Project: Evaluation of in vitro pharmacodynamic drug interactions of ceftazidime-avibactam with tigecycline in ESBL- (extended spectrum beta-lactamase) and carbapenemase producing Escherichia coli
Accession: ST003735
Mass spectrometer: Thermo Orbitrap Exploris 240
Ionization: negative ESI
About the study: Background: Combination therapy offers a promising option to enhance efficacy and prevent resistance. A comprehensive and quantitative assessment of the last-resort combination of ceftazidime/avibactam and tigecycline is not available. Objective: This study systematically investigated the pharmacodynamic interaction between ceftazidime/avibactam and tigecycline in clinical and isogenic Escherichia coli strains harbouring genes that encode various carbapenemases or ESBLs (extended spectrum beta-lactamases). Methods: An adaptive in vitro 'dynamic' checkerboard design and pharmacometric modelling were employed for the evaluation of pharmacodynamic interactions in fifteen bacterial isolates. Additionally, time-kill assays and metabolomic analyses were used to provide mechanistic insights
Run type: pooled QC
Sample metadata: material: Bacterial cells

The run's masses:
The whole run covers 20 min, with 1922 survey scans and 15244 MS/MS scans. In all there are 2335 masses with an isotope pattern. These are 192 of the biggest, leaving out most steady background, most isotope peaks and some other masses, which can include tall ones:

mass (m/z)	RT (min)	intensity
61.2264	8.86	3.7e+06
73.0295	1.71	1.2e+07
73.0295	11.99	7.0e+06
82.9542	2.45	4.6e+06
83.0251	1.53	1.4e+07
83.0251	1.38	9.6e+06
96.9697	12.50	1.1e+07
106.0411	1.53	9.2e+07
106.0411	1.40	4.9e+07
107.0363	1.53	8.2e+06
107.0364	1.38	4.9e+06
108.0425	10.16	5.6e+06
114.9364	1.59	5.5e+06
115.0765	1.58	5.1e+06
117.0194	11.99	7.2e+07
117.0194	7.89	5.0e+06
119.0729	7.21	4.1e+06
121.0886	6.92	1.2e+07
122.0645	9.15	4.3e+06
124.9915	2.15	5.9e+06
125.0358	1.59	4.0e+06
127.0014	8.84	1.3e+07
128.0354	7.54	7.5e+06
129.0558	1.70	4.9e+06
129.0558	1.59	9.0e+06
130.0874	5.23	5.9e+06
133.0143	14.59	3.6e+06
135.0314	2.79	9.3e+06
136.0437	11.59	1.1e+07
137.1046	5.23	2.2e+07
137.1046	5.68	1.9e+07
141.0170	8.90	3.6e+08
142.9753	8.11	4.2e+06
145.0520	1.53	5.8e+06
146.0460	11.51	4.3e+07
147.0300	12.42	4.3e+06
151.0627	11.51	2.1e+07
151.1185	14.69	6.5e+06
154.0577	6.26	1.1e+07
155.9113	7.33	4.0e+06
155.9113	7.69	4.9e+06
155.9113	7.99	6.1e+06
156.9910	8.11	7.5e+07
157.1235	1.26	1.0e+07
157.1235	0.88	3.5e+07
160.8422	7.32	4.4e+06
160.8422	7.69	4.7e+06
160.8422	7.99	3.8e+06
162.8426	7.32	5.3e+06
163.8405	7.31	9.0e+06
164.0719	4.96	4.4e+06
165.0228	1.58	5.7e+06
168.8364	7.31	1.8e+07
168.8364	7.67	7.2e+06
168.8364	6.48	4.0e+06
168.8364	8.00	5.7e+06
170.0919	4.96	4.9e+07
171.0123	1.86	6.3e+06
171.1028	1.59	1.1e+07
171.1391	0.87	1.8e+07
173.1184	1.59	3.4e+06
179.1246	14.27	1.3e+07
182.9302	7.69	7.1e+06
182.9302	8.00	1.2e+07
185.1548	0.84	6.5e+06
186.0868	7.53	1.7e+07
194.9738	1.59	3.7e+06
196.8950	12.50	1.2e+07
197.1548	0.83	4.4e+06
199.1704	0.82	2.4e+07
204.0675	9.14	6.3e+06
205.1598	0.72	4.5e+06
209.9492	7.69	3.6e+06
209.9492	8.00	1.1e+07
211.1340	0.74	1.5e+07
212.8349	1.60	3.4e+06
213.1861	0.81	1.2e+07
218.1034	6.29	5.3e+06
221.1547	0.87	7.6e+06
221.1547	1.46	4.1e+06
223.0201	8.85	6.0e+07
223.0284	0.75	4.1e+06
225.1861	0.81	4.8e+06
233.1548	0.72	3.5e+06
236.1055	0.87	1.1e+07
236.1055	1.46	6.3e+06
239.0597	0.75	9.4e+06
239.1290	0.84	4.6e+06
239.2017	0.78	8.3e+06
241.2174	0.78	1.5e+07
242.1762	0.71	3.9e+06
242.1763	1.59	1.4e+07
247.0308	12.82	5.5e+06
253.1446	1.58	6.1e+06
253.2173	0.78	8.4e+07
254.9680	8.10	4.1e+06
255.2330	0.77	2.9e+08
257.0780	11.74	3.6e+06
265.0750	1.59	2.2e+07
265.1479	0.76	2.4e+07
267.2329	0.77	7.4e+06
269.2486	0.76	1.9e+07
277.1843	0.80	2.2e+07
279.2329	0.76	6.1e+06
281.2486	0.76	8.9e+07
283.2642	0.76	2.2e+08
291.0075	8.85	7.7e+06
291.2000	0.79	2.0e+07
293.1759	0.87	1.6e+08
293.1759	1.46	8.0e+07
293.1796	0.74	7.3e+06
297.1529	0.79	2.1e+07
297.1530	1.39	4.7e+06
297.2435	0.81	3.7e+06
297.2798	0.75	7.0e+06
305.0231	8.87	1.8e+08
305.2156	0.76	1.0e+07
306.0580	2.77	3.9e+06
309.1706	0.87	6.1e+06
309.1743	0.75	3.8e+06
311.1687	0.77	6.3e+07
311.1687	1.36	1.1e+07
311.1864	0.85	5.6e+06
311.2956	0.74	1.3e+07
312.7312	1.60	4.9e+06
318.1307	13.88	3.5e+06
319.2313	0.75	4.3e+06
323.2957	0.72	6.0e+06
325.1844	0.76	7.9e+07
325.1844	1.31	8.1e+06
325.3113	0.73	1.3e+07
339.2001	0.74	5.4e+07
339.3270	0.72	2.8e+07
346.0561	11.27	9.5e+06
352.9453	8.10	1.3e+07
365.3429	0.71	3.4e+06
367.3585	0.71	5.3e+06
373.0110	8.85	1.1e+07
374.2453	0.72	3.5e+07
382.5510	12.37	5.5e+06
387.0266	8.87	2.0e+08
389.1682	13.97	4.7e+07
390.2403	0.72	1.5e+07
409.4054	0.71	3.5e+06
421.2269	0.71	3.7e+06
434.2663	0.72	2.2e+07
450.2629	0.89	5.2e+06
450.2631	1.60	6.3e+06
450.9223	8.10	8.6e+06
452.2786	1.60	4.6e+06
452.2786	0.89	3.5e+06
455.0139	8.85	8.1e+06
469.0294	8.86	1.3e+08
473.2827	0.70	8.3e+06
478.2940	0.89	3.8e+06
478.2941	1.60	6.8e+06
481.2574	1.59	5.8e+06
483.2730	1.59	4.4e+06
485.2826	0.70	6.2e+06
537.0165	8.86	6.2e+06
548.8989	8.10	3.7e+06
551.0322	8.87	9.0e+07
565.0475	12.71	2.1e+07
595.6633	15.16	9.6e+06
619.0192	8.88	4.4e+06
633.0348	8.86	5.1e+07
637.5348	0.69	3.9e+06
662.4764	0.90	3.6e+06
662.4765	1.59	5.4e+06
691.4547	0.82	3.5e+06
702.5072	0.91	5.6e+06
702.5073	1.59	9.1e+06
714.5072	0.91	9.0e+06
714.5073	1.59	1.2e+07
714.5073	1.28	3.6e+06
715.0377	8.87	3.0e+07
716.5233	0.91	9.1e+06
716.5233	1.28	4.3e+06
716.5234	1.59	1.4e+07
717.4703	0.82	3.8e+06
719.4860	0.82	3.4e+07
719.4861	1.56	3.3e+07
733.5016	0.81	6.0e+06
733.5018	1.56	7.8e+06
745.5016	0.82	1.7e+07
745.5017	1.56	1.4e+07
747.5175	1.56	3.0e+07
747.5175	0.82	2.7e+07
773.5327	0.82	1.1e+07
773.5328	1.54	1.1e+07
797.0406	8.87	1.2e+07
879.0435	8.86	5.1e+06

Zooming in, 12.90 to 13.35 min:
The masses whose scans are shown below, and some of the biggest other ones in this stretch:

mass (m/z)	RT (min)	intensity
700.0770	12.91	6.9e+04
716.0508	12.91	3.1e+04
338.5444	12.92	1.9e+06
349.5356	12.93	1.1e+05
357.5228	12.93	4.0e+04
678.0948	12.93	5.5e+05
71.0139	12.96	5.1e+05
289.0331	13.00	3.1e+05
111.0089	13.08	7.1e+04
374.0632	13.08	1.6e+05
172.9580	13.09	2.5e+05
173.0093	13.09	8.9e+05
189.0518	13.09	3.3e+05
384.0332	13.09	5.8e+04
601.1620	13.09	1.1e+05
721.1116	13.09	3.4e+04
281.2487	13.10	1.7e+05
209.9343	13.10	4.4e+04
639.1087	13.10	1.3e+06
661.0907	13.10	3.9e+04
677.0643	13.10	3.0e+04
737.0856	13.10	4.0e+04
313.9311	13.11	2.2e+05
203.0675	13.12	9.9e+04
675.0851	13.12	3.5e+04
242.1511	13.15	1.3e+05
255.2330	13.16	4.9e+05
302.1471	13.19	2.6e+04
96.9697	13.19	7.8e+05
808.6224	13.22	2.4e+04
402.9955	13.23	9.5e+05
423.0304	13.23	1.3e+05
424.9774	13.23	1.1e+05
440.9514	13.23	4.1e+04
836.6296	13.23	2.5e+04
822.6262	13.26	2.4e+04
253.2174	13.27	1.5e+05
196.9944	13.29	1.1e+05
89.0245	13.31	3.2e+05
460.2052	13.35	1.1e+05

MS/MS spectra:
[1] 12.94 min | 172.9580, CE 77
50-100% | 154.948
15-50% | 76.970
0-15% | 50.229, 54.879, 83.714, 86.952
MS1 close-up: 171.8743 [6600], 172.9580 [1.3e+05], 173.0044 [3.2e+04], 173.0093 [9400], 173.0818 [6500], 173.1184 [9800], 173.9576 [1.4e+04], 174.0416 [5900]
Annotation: Composition C2H5O5S2-; not identified further. This scan alone may not settle the call. (p = 0.93).
Assigned peaks: 154.948 = C2H3O4S2- (loss of H2O); 76.970 = CHO2S- (loss of CH4O3S)

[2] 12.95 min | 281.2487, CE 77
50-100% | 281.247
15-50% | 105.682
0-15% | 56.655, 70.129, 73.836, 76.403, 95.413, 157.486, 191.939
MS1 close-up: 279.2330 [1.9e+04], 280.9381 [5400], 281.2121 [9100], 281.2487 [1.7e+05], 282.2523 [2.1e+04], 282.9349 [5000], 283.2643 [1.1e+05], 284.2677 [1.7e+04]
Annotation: Composition C18H33O2-; not identified further. This scan alone may not settle the call. Some main peaks are unassigned, so the spectrum may be mixed.

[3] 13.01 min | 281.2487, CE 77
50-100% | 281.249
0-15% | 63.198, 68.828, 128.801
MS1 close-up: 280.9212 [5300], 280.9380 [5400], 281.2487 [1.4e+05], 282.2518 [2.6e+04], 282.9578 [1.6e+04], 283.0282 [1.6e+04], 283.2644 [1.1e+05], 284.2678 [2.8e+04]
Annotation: Composition C18H33O2-; not identified further. This scan alone may not settle the call.

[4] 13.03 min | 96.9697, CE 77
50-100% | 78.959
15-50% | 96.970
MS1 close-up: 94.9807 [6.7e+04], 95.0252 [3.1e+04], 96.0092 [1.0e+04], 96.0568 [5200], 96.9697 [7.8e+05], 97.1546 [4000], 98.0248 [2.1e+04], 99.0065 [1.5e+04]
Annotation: Ion formula probably CH2ClO3-. This scan alone may not settle the call. (p = 0.87).
Assigned peaks: 96.970 = precursor; 78.959 = CClO2- (loss of H2O)
Chance of each structure for CH3ClO3 [M-H]-: chloromethanetriol, OC(O)(O)Cl, p=0.30; other, p=0.70

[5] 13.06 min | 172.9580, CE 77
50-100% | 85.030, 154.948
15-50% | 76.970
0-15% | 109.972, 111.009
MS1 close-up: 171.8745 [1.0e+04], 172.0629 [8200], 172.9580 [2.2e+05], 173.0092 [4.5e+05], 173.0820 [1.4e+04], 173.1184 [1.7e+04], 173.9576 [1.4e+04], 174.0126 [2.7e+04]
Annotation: Likely inorganic or metal-containing ion. (p = 0.80) The spectrum may be mixed.

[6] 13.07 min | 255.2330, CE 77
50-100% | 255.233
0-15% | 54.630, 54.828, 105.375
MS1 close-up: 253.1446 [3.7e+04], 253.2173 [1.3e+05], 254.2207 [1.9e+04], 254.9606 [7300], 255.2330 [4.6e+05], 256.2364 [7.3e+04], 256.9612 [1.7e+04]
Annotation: Composition C16H31O2-; not identified further. This scan alone may not settle the call.

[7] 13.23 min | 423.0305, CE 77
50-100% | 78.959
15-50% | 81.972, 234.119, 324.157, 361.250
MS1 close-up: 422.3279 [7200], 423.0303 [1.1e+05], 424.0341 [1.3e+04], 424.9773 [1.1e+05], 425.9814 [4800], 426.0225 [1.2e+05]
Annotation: [M-H]- of C12H18N4O7P2S: Thiamine pyrophosphate, Cc1ncc(C[n+]2csc(CCOP(=O)([O-])OP(=O)(O)O)c2C)c(N)n1. (p = 0.96).
Assigned peaks: 78.959 = O3P- metaphosphate
Chance of each structure for C12H18N4O7P2S [M-H]-: Thiamine pyrophosphate, Cc1ncc(C[n+]2csc(CCOP(=O)([O-])OP(=O)(O)O)c2C)c(N)n1, p=0.96; other, p=0.04

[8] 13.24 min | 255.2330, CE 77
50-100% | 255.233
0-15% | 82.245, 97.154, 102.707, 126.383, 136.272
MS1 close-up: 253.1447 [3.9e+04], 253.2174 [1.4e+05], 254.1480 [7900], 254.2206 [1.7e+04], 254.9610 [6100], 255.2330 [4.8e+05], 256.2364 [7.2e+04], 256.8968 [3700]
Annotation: Composition C16H31O2-; not identified further. This scan alone may not settle the call.

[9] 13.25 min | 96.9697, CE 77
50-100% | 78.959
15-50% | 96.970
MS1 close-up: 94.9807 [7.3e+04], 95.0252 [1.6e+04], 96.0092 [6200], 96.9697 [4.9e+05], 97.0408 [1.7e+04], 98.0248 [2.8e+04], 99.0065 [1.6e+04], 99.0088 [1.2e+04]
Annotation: Composition CH2ClO3-; not identified further. This scan alone may not settle the call. (p = 0.91).
Assigned peaks: 96.970 = precursor; 78.959 = CClO2- (loss of H2O)
Chance of each structure for CH3ClO3 [M-H]-: chloromethanetriol, OC(O)(O)Cl, p=0.15; other, p=0.85

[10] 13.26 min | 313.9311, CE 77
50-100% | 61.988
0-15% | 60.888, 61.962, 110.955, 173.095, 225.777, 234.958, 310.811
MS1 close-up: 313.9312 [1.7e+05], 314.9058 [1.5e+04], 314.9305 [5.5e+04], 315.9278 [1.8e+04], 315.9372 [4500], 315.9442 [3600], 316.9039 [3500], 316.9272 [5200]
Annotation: Likely inorganic or metal-containing ion. (p = 0.65)

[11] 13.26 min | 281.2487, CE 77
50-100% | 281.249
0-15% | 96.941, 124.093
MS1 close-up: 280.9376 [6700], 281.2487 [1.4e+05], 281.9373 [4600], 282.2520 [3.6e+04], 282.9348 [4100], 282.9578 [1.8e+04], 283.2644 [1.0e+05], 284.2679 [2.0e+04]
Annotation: Composition C18H33O2-; not identified further. This scan alone may not settle the call.

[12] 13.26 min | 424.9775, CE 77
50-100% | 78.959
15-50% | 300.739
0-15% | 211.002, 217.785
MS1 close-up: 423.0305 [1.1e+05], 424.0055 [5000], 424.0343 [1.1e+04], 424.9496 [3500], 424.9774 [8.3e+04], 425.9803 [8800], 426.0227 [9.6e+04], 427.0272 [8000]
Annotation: [M+Na-2H]- of C9H14N2O12P2, probably Uridine 5'-diphosphate, O=c1ccn(C2OC(COP(=O)(O)OP(=O)(O)O)C(O)C2O)c(=O)[nH]1. (p = 0.84). Class: Pyrimidine nucleotides. Another ion of the same compound would help confirm this.
Assigned peaks: 78.959 = O3P- metaphosphate

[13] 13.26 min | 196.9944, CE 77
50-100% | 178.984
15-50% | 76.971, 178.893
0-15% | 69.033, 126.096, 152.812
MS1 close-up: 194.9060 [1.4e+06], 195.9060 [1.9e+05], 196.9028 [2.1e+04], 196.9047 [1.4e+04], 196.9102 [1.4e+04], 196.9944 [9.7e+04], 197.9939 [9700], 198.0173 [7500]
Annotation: Likely inorganic or metal-containing ion. (p = 0.80)

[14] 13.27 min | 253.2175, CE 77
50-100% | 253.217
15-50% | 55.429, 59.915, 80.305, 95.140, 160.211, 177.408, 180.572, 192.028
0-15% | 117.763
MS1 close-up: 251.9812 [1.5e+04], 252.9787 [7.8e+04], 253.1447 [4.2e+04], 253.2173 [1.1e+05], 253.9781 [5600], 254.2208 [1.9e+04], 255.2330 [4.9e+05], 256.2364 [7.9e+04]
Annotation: Composition C16H29O2-; not identified further. This scan alone may not settle the call. Some main peaks are unassigned, so the spectrum may be mixed. The spectrum may be mixed.

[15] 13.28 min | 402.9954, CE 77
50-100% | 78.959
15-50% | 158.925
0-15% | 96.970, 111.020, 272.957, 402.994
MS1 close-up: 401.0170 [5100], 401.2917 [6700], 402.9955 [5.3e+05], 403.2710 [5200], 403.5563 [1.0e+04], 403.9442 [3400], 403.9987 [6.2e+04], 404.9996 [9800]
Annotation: Elutes with scan 12, and together they fit one molecule, C9H14N2O12P2, as [M+Na-2H]- there and [M-H]- here. Level 2: Uridine 5'-diphosphate | C9H14N2O12P2 | [M-H]- | O=c1ccn(C2OC(COP(=O)(O)OP(=O)(O)O)C(O)C2O)c(=O)[nH]1. (Pyrimidine nucleotides).
Assigned peaks: 402.994 = precursor; 272.957 = C5H7O9P2-; 111.020 = C4H3N2O2-; 96.970 = H2O4P- dihydrogen phosphate; 78.959 = O3P- metaphosphate

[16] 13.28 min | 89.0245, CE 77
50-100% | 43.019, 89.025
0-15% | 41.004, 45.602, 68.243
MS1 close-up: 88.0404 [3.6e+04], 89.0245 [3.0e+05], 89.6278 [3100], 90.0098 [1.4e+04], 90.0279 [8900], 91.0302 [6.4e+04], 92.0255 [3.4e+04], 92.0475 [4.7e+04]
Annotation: Composition C3H5O3-; not identified further. (p = 1.00).
Assigned peaks: 89.025 = precursor; 43.019 = C2H3O- (loss of CH2O2); 41.004 = C2HO- (loss of CH4O2)

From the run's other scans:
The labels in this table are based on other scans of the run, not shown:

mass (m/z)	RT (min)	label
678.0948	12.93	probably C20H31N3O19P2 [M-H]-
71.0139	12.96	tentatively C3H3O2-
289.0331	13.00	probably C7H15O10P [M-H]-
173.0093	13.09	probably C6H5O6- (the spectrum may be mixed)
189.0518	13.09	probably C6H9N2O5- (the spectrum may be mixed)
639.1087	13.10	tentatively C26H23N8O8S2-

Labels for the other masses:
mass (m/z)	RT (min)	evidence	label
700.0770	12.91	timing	probably [M+Na-2H]- of the molecule that gives 678.0948 (C20H31N3O19P2)
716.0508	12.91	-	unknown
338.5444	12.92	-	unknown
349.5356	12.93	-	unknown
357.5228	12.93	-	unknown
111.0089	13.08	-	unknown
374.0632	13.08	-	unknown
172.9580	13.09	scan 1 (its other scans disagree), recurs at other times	probably C2H5O5S2- (perhaps background, or a peak's tail)
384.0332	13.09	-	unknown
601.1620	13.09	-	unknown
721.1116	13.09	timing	probably [M-H+CH3COONa]- of the molecule that gives 639.1087 (tentatively C26H24N8O8S2)
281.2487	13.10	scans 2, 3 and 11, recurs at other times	probably C18H33O2- (the spectrum may be mixed) (perhaps background, or a peak's tail)
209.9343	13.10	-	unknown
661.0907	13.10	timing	probably [M+Na-2H]- of the molecule that gives 639.1087 (tentatively C26H24N8O8S2)
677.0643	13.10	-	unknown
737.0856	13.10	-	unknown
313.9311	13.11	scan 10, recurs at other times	probably an inorganic or metal-containing ion (perhaps background, or a peak's tail)
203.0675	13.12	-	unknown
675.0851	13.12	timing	probably [M+Cl]- of the molecule that gives 639.1087 (tentatively C26H24N8O8S2)
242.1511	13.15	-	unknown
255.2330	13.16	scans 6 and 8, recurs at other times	probably C16H31O2- (perhaps background, or a peak's tail)
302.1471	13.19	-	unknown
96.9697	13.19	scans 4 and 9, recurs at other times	tentatively CH2ClO3- (perhaps background, or a peak's tail)
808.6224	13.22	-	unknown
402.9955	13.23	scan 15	putatively Uridine 5'-diphosphate, C9H14N2O12P2 [M-H]-
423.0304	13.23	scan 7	Thiamine pyrophosphate, C12H18N4O7P2S [M-H]-
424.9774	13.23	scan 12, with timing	probably [M+Na-2H]- of the molecule that gives 402.9955 (putatively Uridine 5'-diphosphate)
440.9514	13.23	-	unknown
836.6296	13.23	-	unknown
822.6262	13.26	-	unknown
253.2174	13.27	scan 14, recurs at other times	probably C16H29O2- (the spectrum may be mixed) (perhaps background, or a peak's tail)
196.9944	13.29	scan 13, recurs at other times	probably an inorganic or metal-containing ion (perhaps background, or a peak's tail)
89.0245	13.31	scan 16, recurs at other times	C3H5O3- (perhaps background, or a peak's tail)
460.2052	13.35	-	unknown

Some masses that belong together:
- At 12.93 min, 2 masses probably come from one molecule, C20H31N3O19P2: 678.0948 [M-H]- and 700.0770 [M+Na-2H]-.
- At 13.10 min, 4 masses probably come from one molecule, C26H24N8O8S2: 639.1087 [M-H]-, 675.0851 [M+Cl]-, 661.0907 [M+Na-2H]- and 721.1116 [M-H+CH3COONa]-.
- At 13.23 min, 2 masses probably come from one molecule, putatively Uridine 5'-diphosphate (C9H14N2O12P2): 402.9955 [M-H]- and 424.9774 [M+Na-2H]-.